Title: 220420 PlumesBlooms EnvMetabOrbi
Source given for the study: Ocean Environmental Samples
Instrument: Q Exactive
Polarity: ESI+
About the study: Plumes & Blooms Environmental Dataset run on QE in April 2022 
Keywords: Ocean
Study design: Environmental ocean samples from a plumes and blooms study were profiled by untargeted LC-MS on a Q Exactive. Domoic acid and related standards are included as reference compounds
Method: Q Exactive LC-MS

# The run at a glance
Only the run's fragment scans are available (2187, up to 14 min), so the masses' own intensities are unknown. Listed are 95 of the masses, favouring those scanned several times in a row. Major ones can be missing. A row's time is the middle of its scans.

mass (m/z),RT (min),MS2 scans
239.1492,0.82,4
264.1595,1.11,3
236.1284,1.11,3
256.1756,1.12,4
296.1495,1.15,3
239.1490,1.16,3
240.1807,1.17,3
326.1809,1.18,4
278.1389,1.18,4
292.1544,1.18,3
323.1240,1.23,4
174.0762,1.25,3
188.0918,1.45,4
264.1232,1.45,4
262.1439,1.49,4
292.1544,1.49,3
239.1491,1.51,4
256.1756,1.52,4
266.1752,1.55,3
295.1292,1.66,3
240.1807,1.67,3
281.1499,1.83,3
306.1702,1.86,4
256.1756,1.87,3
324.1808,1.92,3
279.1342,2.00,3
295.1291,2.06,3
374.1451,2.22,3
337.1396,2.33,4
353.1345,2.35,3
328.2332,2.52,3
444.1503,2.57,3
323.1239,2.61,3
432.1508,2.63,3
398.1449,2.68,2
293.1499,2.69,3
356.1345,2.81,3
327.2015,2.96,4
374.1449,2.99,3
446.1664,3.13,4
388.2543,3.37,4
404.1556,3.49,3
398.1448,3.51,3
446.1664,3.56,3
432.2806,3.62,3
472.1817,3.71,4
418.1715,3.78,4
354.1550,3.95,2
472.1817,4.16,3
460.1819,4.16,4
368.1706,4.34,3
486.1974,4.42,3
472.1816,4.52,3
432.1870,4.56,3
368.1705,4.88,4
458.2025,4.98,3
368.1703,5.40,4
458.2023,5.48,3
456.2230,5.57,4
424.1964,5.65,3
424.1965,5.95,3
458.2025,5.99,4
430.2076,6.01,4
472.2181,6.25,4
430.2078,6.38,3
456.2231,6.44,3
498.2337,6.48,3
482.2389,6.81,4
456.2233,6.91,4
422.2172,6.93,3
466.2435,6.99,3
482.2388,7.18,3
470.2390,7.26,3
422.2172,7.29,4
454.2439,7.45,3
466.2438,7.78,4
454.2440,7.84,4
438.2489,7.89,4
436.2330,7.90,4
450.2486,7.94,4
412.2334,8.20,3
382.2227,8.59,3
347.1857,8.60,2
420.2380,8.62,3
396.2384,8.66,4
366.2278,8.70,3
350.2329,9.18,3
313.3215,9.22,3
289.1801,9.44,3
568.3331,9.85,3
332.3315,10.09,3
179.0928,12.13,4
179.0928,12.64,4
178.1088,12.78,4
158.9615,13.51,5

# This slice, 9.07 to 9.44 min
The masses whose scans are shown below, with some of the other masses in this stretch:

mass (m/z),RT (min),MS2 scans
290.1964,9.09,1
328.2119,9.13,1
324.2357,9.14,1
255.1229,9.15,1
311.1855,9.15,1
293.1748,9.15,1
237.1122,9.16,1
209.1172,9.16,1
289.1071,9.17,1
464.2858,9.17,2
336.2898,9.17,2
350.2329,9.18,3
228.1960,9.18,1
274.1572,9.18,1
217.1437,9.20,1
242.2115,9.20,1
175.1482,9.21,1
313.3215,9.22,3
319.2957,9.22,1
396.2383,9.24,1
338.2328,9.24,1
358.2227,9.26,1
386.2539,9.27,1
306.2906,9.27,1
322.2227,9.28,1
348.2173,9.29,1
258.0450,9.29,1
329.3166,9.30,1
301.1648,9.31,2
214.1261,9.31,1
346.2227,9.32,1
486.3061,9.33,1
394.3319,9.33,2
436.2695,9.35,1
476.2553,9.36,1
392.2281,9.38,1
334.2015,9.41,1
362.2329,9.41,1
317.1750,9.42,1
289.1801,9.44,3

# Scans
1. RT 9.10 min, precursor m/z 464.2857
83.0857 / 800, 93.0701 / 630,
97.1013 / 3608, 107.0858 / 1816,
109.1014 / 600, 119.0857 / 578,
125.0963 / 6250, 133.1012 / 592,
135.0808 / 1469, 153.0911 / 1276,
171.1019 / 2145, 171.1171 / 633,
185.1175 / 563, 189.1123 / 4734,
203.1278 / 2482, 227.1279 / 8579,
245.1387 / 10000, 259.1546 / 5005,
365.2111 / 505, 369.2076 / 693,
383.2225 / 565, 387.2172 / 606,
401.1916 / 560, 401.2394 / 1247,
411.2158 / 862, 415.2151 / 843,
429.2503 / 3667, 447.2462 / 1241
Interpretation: Likely formula C22H38O9 ([M+NH4]+, ion C22H42NO9+). (p = 0.98).
Assigned peaks: m/z 259.1546 C13H23O5+; m/z 245.1387 C12H21O5+; m/z 227.1279 C12H19O4+; m/z 203.1278 C10H19O4+; m/z 189.1123 C9H17O4+; m/z 185.1175 C10H17O3+; m/z 171.1171 C13H15+; m/z 171.1019 C9H15O3+; m/z 153.0911 C9H13O2+; m/z 135.0808 C9H11O+; m/z 133.1012 C10H13+; m/z 125.0963 C8H13O+; m/z 119.0857 C9H11+; m/z 109.1014 C8H13+; m/z 107.0858 C8H11+; m/z 97.1013 C7H13+; m/z 93.0701 C7H9+; m/z 83.0857 C6H11+
Structure candidates for C22H38O9 [M+NH4]+, most likely first: 0.05 COC(=O)CCCCCCCC(=O)OCC(O)COC(=O)CCCCCCCC(=O)O (in silico); 0.04 COC(=O)CCCCCCCC(=O)OC(CO)COC(=O)CCCCCCCC(=O)O (in silico); 0.04 COC(=O)CCCCCCCC(=O)OCC(CO)OC(=O)CCCCCCCC(=O)O (in silico); 0.87 something else

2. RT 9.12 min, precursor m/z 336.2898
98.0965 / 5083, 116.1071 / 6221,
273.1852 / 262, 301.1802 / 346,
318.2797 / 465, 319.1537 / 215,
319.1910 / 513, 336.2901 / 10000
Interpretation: Likely formula C21H37NO2 ([M+H]+, ion C21H38NO2+). (p = 0.98).
Assigned peaks: m/z 336.2901 C21H38NO2+ (precursor); m/z 318.2797 C21H36NO+; m/z 116.1071 C6H14NO+; m/z 98.0965 C6H12N+

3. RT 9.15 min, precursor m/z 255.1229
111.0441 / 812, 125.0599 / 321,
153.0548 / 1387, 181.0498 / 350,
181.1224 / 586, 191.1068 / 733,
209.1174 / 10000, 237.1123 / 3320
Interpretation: The ion is C13H19O5+. (p = 1.00).
Assigned peaks: m/z 237.1123 C13H17O4+; m/z 209.1174 C12H17O3+; m/z 191.1068 C12H15O2+; m/z 181.1224 C11H17O2+; m/z 153.0548 C8H9O3+; m/z 111.0441 C6H7O2+

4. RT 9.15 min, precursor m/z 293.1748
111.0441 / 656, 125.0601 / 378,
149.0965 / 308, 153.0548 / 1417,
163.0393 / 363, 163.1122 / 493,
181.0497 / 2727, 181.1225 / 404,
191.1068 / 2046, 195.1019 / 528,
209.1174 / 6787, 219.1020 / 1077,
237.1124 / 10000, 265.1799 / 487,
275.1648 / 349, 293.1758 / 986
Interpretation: The ion is C17H25O4+. (p = 0.99).
Assigned peaks: m/z 293.1758 C17H25O4+ (precursor); m/z 265.1799 C16H25O3+; m/z 237.1124 C13H17O4+; m/z 219.1020 C13H15O3+; m/z 209.1174 C12H17O3+; m/z 195.1019 C11H15O3+; m/z 191.1068 C12H15O2+; m/z 181.1225 C11H17O2+; m/z 181.0497 C9H9O4+; m/z 163.1122 C11H15O+; m/z 153.0548 C8H9O3+; m/z 111.0441 C6H7O2+

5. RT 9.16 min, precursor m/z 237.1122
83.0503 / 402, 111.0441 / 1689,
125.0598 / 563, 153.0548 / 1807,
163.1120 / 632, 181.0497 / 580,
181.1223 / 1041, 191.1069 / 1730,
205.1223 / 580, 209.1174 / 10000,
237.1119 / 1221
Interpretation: The ion is C13H17O4+. (p = 0.99).
Assigned peaks: m/z 237.1119 C13H17O4+ (precursor); m/z 209.1174 C12H17O3+; m/z 191.1069 C12H15O2+; m/z 181.1223 C11H17O2+; m/z 181.0497 C9H9O4+; m/z 163.1120 C11H15O+; m/z 153.0548 C8H9O3+; m/z 125.0598 C7H9O2+; m/z 111.0441 C6H7O2+

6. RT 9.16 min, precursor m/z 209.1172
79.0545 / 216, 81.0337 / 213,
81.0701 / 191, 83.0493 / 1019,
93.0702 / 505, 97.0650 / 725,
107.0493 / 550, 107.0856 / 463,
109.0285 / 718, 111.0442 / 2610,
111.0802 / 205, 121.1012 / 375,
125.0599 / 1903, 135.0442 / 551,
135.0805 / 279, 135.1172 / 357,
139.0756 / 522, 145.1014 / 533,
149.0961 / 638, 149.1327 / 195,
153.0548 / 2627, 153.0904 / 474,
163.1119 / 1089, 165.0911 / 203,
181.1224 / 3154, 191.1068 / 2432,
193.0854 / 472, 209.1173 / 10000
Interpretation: The ion is C12H17O3+. (p = 1.00).
Assigned peaks: m/z 209.1173 C12H17O3+ (precursor); m/z 193.0854 C11H13O3+; m/z 191.1068 C12H15O2+; m/z 181.1224 C11H17O2+; m/z 165.0911 C10H13O2+; m/z 163.1119 C11H15O+; m/z 153.0904 C9H13O2+; m/z 153.0548 C8H9O3+; m/z 149.0961 C10H13O+; m/z 145.1014 C11H13+; m/z 139.0756 C8H11O2+; m/z 135.1172 C10H15+; m/z 135.0805 C9H11O+; m/z 135.0442 C8H7O2+; m/z 125.0599 C7H9O2+; m/z 121.1012 C9H13+; m/z 111.0802 C7H11O+; m/z 111.0442 C6H7O2+; m/z 109.0285 C6H5O2+; m/z 107.0856 C8H11+; m/z 107.0493 C7H7O+; m/z 97.0650 C6H9O+; m/z 93.0702 C7H9+; m/z 83.0493 C5H7O+; m/z 81.0701 C6H9+; m/z 81.0337 C5H5O+; m/z 79.0545 C6H7+

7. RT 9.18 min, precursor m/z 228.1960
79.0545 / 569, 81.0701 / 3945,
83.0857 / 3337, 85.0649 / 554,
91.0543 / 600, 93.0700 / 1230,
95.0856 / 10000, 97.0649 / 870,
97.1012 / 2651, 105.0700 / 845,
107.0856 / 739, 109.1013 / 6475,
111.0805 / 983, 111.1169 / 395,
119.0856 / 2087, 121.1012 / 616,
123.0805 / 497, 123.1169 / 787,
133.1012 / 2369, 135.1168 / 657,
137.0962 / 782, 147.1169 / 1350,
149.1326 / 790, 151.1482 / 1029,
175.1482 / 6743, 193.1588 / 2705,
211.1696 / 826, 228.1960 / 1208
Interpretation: The ion is C13H26NO2+. (p = 1.00). Likely class: Fatty Acyls.
Assigned peaks: m/z 228.1960 C13H26NO2+ (precursor); m/z 211.1696 C13H23O2+; m/z 193.1588 C13H21O+; m/z 175.1482 C13H19+; m/z 151.1482 C11H19+; m/z 149.1326 C11H17+; m/z 147.1169 C11H15+; m/z 135.1168 C10H15+; m/z 133.1012 C10H13+; m/z 123.1169 C9H15+; m/z 123.0805 C8H11O+; m/z 121.1012 C9H13+; m/z 119.0856 C9H11+; m/z 111.0805 C7H11O+; m/z 109.1013 C8H13+; m/z 107.0856 C8H11+; m/z 105.0700 C8H9+; m/z 97.1012 C7H13+; m/z 97.0649 C6H9O+; m/z 95.0856 C7H11+; m/z 93.0700 C7H9+; m/z 91.0543 C7H7+; m/z 85.0649 C5H9O+; m/z 83.0857 C6H11+; m/z 81.0701 C6H9+; m/z 79.0545 C6H7+

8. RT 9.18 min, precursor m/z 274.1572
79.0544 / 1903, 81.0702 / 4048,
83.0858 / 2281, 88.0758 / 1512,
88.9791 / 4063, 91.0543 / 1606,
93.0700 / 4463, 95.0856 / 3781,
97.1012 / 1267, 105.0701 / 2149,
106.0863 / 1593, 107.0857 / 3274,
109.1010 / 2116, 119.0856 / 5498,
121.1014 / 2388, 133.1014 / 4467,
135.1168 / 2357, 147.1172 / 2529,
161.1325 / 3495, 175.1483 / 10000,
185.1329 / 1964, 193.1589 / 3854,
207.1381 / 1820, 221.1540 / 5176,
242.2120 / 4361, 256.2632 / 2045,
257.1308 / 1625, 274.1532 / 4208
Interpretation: Mass differences fit NH3 to 257.1308. Low-mass fragments fit 147.1172 C11H15+, 135.1168 C10H15+, 133.1014 C10H13+, 121.1014 C9H13+, 119.0856 C9H11+, 109.1010 C8H13+, 107.0857 C8H11+, 106.0863 C4H12NO2+, 105.0701 C8H9+, 97.1012 C7H13+, 95.0856 C7H11+, 93.0700 C7H9+, 91.0543 C7H7+, 88.0758 C4H10NO+, 83.0858 C6H11+, 81.0702 C6H9+, 79.0544 C6H7+. Often a marker: 91.0543 (benzyl or tropylium); isomers are possible.

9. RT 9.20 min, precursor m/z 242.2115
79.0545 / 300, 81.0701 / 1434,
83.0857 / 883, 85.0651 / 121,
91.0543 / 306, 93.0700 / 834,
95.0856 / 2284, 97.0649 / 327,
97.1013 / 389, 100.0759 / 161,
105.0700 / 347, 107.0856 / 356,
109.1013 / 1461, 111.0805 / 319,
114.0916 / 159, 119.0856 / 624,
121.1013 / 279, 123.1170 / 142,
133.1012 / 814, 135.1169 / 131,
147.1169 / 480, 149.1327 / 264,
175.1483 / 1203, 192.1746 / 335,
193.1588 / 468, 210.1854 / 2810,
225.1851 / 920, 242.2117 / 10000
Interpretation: The ion is C14H28NO2+. (p = 1.00).
Assigned peaks: m/z 242.2117 C14H28NO2+ (precursor); m/z 225.1851 C14H25O2+; m/z 210.1854 C13H24NO+; m/z 193.1588 C13H21O+; m/z 192.1746 C13H22N+; m/z 175.1483 C13H19+; m/z 149.1327 C11H17+; m/z 147.1169 C11H15+; m/z 133.1012 C10H13+; m/z 123.1170 C9H15+; m/z 121.1013 C9H13+; m/z 119.0856 C9H11+; m/z 114.0916 C6H12NO+; m/z 111.0805 C7H11O+; m/z 109.1013 C8H13+; m/z 107.0856 C8H11+; m/z 105.0700 C8H9+; m/z 100.0759 C5H10NO+; m/z 97.1013 C7H13+; m/z 97.0649 C6H9O+; m/z 95.0856 C7H11+; m/z 93.0700 C7H9+; m/z 91.0543 C7H7+; m/z 85.0651 C5H9O+; m/z 83.0857 C6H11+; m/z 81.0701 C6H9+; m/z 79.0545 C6H7+

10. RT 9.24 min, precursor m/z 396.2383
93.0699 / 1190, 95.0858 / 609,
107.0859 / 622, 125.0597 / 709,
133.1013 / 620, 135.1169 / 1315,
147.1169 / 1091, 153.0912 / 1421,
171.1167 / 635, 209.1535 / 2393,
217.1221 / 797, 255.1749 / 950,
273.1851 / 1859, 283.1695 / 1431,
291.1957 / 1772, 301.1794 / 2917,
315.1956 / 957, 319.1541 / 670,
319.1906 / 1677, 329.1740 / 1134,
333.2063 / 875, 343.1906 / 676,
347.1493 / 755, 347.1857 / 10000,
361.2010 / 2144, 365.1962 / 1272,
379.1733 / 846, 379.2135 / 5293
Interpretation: Likely formula C21H30O6 ([M+NH4]+, ion C21H34NO6+). (p = 0.97).
Assigned peaks: m/z 365.1962 C20H29O6+; m/z 361.2010 C21H29O5+; m/z 347.1857 C20H27O5+; m/z 343.1906 C21H27O4+; m/z 333.2063 C20H29O4+; m/z 319.1906 C19H27O4+; m/z 319.1541 C18H23O5+; m/z 315.1956 C20H27O3+; m/z 301.1794 C19H25O3+; m/z 291.1957 C18H27O3+; m/z 283.1695 C19H23O2+; m/z 273.1851 C18H25O2+; m/z 255.1749 C18H23O+; m/z 217.1221 C14H17O2+; m/z 209.1535 C13H21O2+; m/z 171.1167 C13H15+; m/z 153.0912 C9H13O2+; m/z 147.1169 C11H15+; m/z 135.1169 C10H15+; m/z 133.1013 C10H13+; m/z 125.0597 C7H9O2+; m/z 107.0859 C8H11+; m/z 95.0858 C7H11+; m/z 93.0699 C7H9+

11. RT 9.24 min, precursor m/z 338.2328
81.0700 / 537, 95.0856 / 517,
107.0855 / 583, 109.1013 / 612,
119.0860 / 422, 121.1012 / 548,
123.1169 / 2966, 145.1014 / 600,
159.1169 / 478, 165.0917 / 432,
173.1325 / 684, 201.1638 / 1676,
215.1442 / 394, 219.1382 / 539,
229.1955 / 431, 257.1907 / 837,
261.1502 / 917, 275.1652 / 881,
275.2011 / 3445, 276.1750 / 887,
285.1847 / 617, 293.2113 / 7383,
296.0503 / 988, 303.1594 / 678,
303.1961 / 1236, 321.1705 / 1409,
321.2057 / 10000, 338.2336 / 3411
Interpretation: Likely formula C19H28O4 ([M+NH4]+, ion C19H32NO4+). (p = 0.97).
Assigned peaks: m/z 338.2336 C19H32NO4+ (precursor); m/z 321.2057 C19H29O4+; m/z 303.1961 C19H27O3+; m/z 293.2113 C18H29O3+; m/z 285.1847 C19H25O2+; m/z 275.2011 C18H27O2+; m/z 275.1652 C17H23O3+; m/z 257.1907 C18H25O+; m/z 229.1955 C17H25+; m/z 219.1382 C14H19O2+; m/z 201.1638 C15H21+; m/z 173.1325 C13H17+; m/z 165.0917 C10H13O2+; m/z 159.1169 C12H15+; m/z 145.1014 C11H13+; m/z 123.1169 C9H15+; m/z 121.1012 C9H13+; m/z 119.0860 C9H11+; m/z 109.1013 C8H13+; m/z 107.0855 C8H11+; m/z 95.0856 C7H11+; m/z 81.0700 C6H9+

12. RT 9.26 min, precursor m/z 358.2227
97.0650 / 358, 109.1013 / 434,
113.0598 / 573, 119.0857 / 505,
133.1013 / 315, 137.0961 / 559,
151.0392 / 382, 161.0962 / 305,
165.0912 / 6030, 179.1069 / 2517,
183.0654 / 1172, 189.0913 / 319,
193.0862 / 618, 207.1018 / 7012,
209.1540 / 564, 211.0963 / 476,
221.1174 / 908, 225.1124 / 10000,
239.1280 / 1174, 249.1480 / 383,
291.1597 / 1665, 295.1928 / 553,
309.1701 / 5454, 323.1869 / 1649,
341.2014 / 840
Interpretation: Likely formula C18H28O6 ([M+NH4]+, ion C18H32NO6+). (p = 0.99).
Assigned peaks: m/z 309.1701 C17H25O5+; m/z 291.1597 C17H23O4+; m/z 239.1280 C13H19O4+; m/z 225.1124 C12H17O4+; m/z 211.0963 C11H15O4+; m/z 209.1540 C13H21O2+; m/z 193.0862 C11H13O3+; m/z 183.0654 C9H11O4+; m/z 179.1069 C11H15O2+; m/z 165.0912 C10H13O2+; m/z 137.0961 C9H13O+; m/z 119.0857 C9H11+; m/z 113.0598 C6H9O2+; m/z 109.1013 C8H13+

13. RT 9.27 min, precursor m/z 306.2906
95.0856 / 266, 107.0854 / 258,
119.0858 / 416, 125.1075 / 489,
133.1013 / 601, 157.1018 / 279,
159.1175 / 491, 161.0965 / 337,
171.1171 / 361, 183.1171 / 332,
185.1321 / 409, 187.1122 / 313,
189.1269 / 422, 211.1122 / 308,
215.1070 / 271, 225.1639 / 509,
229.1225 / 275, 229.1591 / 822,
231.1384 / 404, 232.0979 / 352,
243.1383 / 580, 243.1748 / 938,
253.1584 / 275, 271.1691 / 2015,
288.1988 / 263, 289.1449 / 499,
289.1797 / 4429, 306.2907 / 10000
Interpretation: Low-mass fragments fit 133.1013 C10H13+, 125.1075 C7H13N2+, 119.0858 C9H11+, 107.0854 C8H11+, 95.0856 C7H11+.

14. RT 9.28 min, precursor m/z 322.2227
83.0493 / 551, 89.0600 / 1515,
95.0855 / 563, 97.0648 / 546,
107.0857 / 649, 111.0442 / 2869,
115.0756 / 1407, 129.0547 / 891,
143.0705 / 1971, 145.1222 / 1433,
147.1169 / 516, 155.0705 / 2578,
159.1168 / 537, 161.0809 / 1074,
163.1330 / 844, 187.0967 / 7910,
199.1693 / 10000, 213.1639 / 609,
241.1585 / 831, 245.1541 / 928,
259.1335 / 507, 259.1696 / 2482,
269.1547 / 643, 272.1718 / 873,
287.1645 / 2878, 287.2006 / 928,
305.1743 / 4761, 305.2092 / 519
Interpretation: Likely formula C15H28O6 ([M+NH4]+, ion C15H32NO6+). (p = 0.97).
Assigned peaks: m/z 199.1693 C12H23O2+; m/z 163.1330 C8H19O3+; m/z 161.0809 C7H13O4+; m/z 159.1168 C12H15+; m/z 155.0705 C8H11O3+; m/z 147.1169 C11H15+; m/z 145.1222 C8H17O2+; m/z 143.0705 C7H11O3+; m/z 129.0547 C6H9O3+; m/z 115.0756 C6H11O2+; m/z 111.0442 C6H7O2+; m/z 107.0857 C8H11+; m/z 97.0648 C6H9O+; m/z 95.0855 C7H11+; m/z 89.0600 C4H9O2+; m/z 83.0493 C5H7O+

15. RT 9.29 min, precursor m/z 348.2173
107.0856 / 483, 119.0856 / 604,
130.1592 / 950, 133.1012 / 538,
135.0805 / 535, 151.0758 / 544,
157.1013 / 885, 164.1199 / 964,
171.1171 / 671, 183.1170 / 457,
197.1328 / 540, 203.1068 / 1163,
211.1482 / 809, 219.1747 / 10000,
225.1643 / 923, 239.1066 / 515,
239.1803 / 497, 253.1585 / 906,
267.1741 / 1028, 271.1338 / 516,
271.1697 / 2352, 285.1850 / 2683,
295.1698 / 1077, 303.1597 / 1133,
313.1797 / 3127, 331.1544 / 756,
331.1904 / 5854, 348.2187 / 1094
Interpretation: The ion is C20H30NO4+. (p = 1.00).
Assigned peaks: m/z 348.2187 C20H30NO4+ (precursor); m/z 331.1904 C20H27O4+; m/z 313.1797 C20H25O3+; m/z 303.1597 C18H23O4+; m/z 295.1698 C20H23O2+; m/z 285.1850 C19H25O2+; m/z 271.1697 C18H23O2+; m/z 271.1338 C17H19O3+; m/z 267.1741 C19H23O+; m/z 253.1585 C18H21O+; m/z 239.1803 C18H23+; m/z 225.1643 C17H21+; m/z 219.1747 C15H23O+; m/z 211.1482 C16H19+; m/z 203.1068 C13H15O2+; m/z 197.1328 C15H17+; m/z 183.1170 C14H15+; m/z 171.1171 C13H15+; m/z 157.1013 C12H13+; m/z 151.0758 C9H11O2+; m/z 135.0805 C9H11O+; m/z 133.1012 C10H13+; m/z 119.0856 C9H11+; m/z 107.0856 C8H11+

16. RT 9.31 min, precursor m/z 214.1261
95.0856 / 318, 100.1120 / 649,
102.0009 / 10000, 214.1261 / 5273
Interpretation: The ion is C11H20NOS+. (p = 1.00).
Assigned peaks: m/z 214.1261 C11H20NOS+ (precursor); m/z 102.0009 C3H4NOS+; m/z 100.1120 C6H14N+

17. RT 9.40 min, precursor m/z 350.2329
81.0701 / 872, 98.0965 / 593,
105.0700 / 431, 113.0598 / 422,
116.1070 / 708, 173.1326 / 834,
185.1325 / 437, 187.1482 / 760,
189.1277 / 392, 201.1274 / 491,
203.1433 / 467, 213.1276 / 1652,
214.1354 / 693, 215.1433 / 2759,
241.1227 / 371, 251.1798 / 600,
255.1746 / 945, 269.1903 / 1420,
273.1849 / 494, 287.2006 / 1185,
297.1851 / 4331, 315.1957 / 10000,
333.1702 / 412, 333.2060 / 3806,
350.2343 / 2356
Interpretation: The ion is C20H32NO4+. (p = 1.00).
Assigned peaks: m/z 350.2343 C20H32NO4+ (precursor); m/z 333.2060 C20H29O4+; m/z 315.1957 C20H27O3+; m/z 297.1851 C20H25O2+; m/z 287.2006 C19H27O2+; m/z 273.1849 C18H25O2+; m/z 269.1903 C19H25O+; m/z 255.1746 C18H23O+; m/z 251.1798 C19H23+; m/z 215.1433 C15H19O+; m/z 203.1433 C14H19O+; m/z 201.1274 C14H17O+; m/z 187.1482 C14H19+; m/z 185.1325 C14H17+; m/z 173.1326 C13H17+; m/z 113.0598 C6H9O2+; m/z 105.0700 C8H9+; m/z 81.0701 C6H9+

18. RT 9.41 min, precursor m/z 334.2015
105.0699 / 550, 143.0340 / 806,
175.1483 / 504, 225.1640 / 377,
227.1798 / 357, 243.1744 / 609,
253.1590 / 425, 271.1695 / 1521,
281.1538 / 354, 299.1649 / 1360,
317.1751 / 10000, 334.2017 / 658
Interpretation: Likely formula C19H24O4 ([M+NH4]+, ion C19H28NO4+). (p = 0.99).
Assigned peaks: m/z 334.2017 C19H28NO4+ (precursor); m/z 317.1751 C19H25O4+; m/z 299.1649 C19H23O3+; m/z 271.1695 C18H23O2+; m/z 253.1590 C18H21O+; m/z 243.1744 C17H23O+; m/z 175.1483 C13H19+; m/z 143.0340 C6H7O4+; m/z 105.0699 C8H9+

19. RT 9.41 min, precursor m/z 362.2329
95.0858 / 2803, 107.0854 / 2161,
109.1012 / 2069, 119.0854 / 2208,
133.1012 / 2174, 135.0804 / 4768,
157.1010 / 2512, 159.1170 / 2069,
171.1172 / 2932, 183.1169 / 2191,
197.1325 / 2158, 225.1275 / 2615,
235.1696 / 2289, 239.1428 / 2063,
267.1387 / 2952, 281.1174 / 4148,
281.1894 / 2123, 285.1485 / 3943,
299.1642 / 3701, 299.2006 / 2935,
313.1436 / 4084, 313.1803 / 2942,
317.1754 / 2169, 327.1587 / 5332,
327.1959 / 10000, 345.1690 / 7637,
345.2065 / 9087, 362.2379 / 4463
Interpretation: Likely formula C21H28O4 ([M+NH4]+, ion C21H32NO4+). (p = 0.97).
Assigned peaks: m/z 345.2065 C21H29O4+; m/z 327.1959 C21H27O3+; m/z 317.1754 C19H25O4+; m/z 313.1803 C20H25O3+; m/z 299.2006 C20H27O2+; m/z 299.1642 C19H23O3+; m/z 285.1485 C18H21O3+; m/z 281.1894 C20H25O+; m/z 267.1387 C18H19O2+; m/z 235.1696 C15H23O2+; m/z 197.1325 C15H17+; m/z 183.1169 C14H15+; m/z 171.1172 C13H15+; m/z 159.1170 C12H15+; m/z 157.1010 C12H13+; m/z 135.0804 C9H11O+; m/z 133.1012 C10H13+; m/z 119.0854 C9H11+; m/z 109.1012 C8H13+; m/z 107.0854 C8H11+; m/z 95.0858 C7H11+

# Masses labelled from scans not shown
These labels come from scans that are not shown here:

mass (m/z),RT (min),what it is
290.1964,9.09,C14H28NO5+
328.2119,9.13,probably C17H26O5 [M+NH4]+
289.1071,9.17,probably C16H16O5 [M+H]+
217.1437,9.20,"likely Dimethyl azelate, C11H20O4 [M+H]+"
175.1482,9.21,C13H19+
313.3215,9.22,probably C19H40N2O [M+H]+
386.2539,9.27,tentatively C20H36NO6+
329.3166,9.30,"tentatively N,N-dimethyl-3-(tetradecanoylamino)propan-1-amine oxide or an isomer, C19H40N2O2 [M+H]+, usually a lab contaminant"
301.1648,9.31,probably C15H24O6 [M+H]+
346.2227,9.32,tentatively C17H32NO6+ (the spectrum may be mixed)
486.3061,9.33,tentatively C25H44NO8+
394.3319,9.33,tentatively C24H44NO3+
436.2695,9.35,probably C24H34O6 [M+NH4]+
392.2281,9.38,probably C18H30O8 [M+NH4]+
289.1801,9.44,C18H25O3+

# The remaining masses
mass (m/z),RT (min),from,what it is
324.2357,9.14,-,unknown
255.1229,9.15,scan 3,C13H19O5+
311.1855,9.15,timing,probably [M+H]+ of the molecule that gives 328.2119 (C17H26O5)
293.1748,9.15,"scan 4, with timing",probably [M+H-H2O]+ of the molecule that gives 328.2119 (C17H26O5)
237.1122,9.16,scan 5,C13H17O4+
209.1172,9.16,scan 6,C12H17O3+
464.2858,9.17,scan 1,probably C22H38O9 [M+NH4]+
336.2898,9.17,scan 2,probably C21H37NO2 [M+H]+
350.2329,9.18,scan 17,C20H32NO4+
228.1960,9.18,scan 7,C13H26NO2+
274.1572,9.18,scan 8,unknown
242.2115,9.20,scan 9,C14H28NO2+
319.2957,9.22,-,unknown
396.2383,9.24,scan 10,probably C21H30O6 [M+NH4]+
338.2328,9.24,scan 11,probably C19H28O4 [M+NH4]+
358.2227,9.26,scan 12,probably C18H28O6 [M+NH4]+
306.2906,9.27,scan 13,unknown
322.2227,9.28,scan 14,probably C15H28O6 [M+NH4]+
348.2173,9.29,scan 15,C20H30NO4+
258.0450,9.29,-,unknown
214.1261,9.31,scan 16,C11H20NOS+
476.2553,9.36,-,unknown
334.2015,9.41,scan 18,probably C19H24O4 [M+NH4]+
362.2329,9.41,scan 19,probably C21H28O4 [M+NH4]+
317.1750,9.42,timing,probably [M+H]+ of the molecule that gives 334.2015 (C19H24O4)

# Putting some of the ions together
- At 9.13 min, 3 masses probably come from one molecule, C17H26O5: 328.2119 [M+NH4]+, 311.1855 [M+H]+ and 293.1748 [M+H-H2O]+.
- At 9.41 min, 2 masses probably come from one molecule, C19H24O4: 334.2015 [M+NH4]+ and 317.1750 [M+H]+.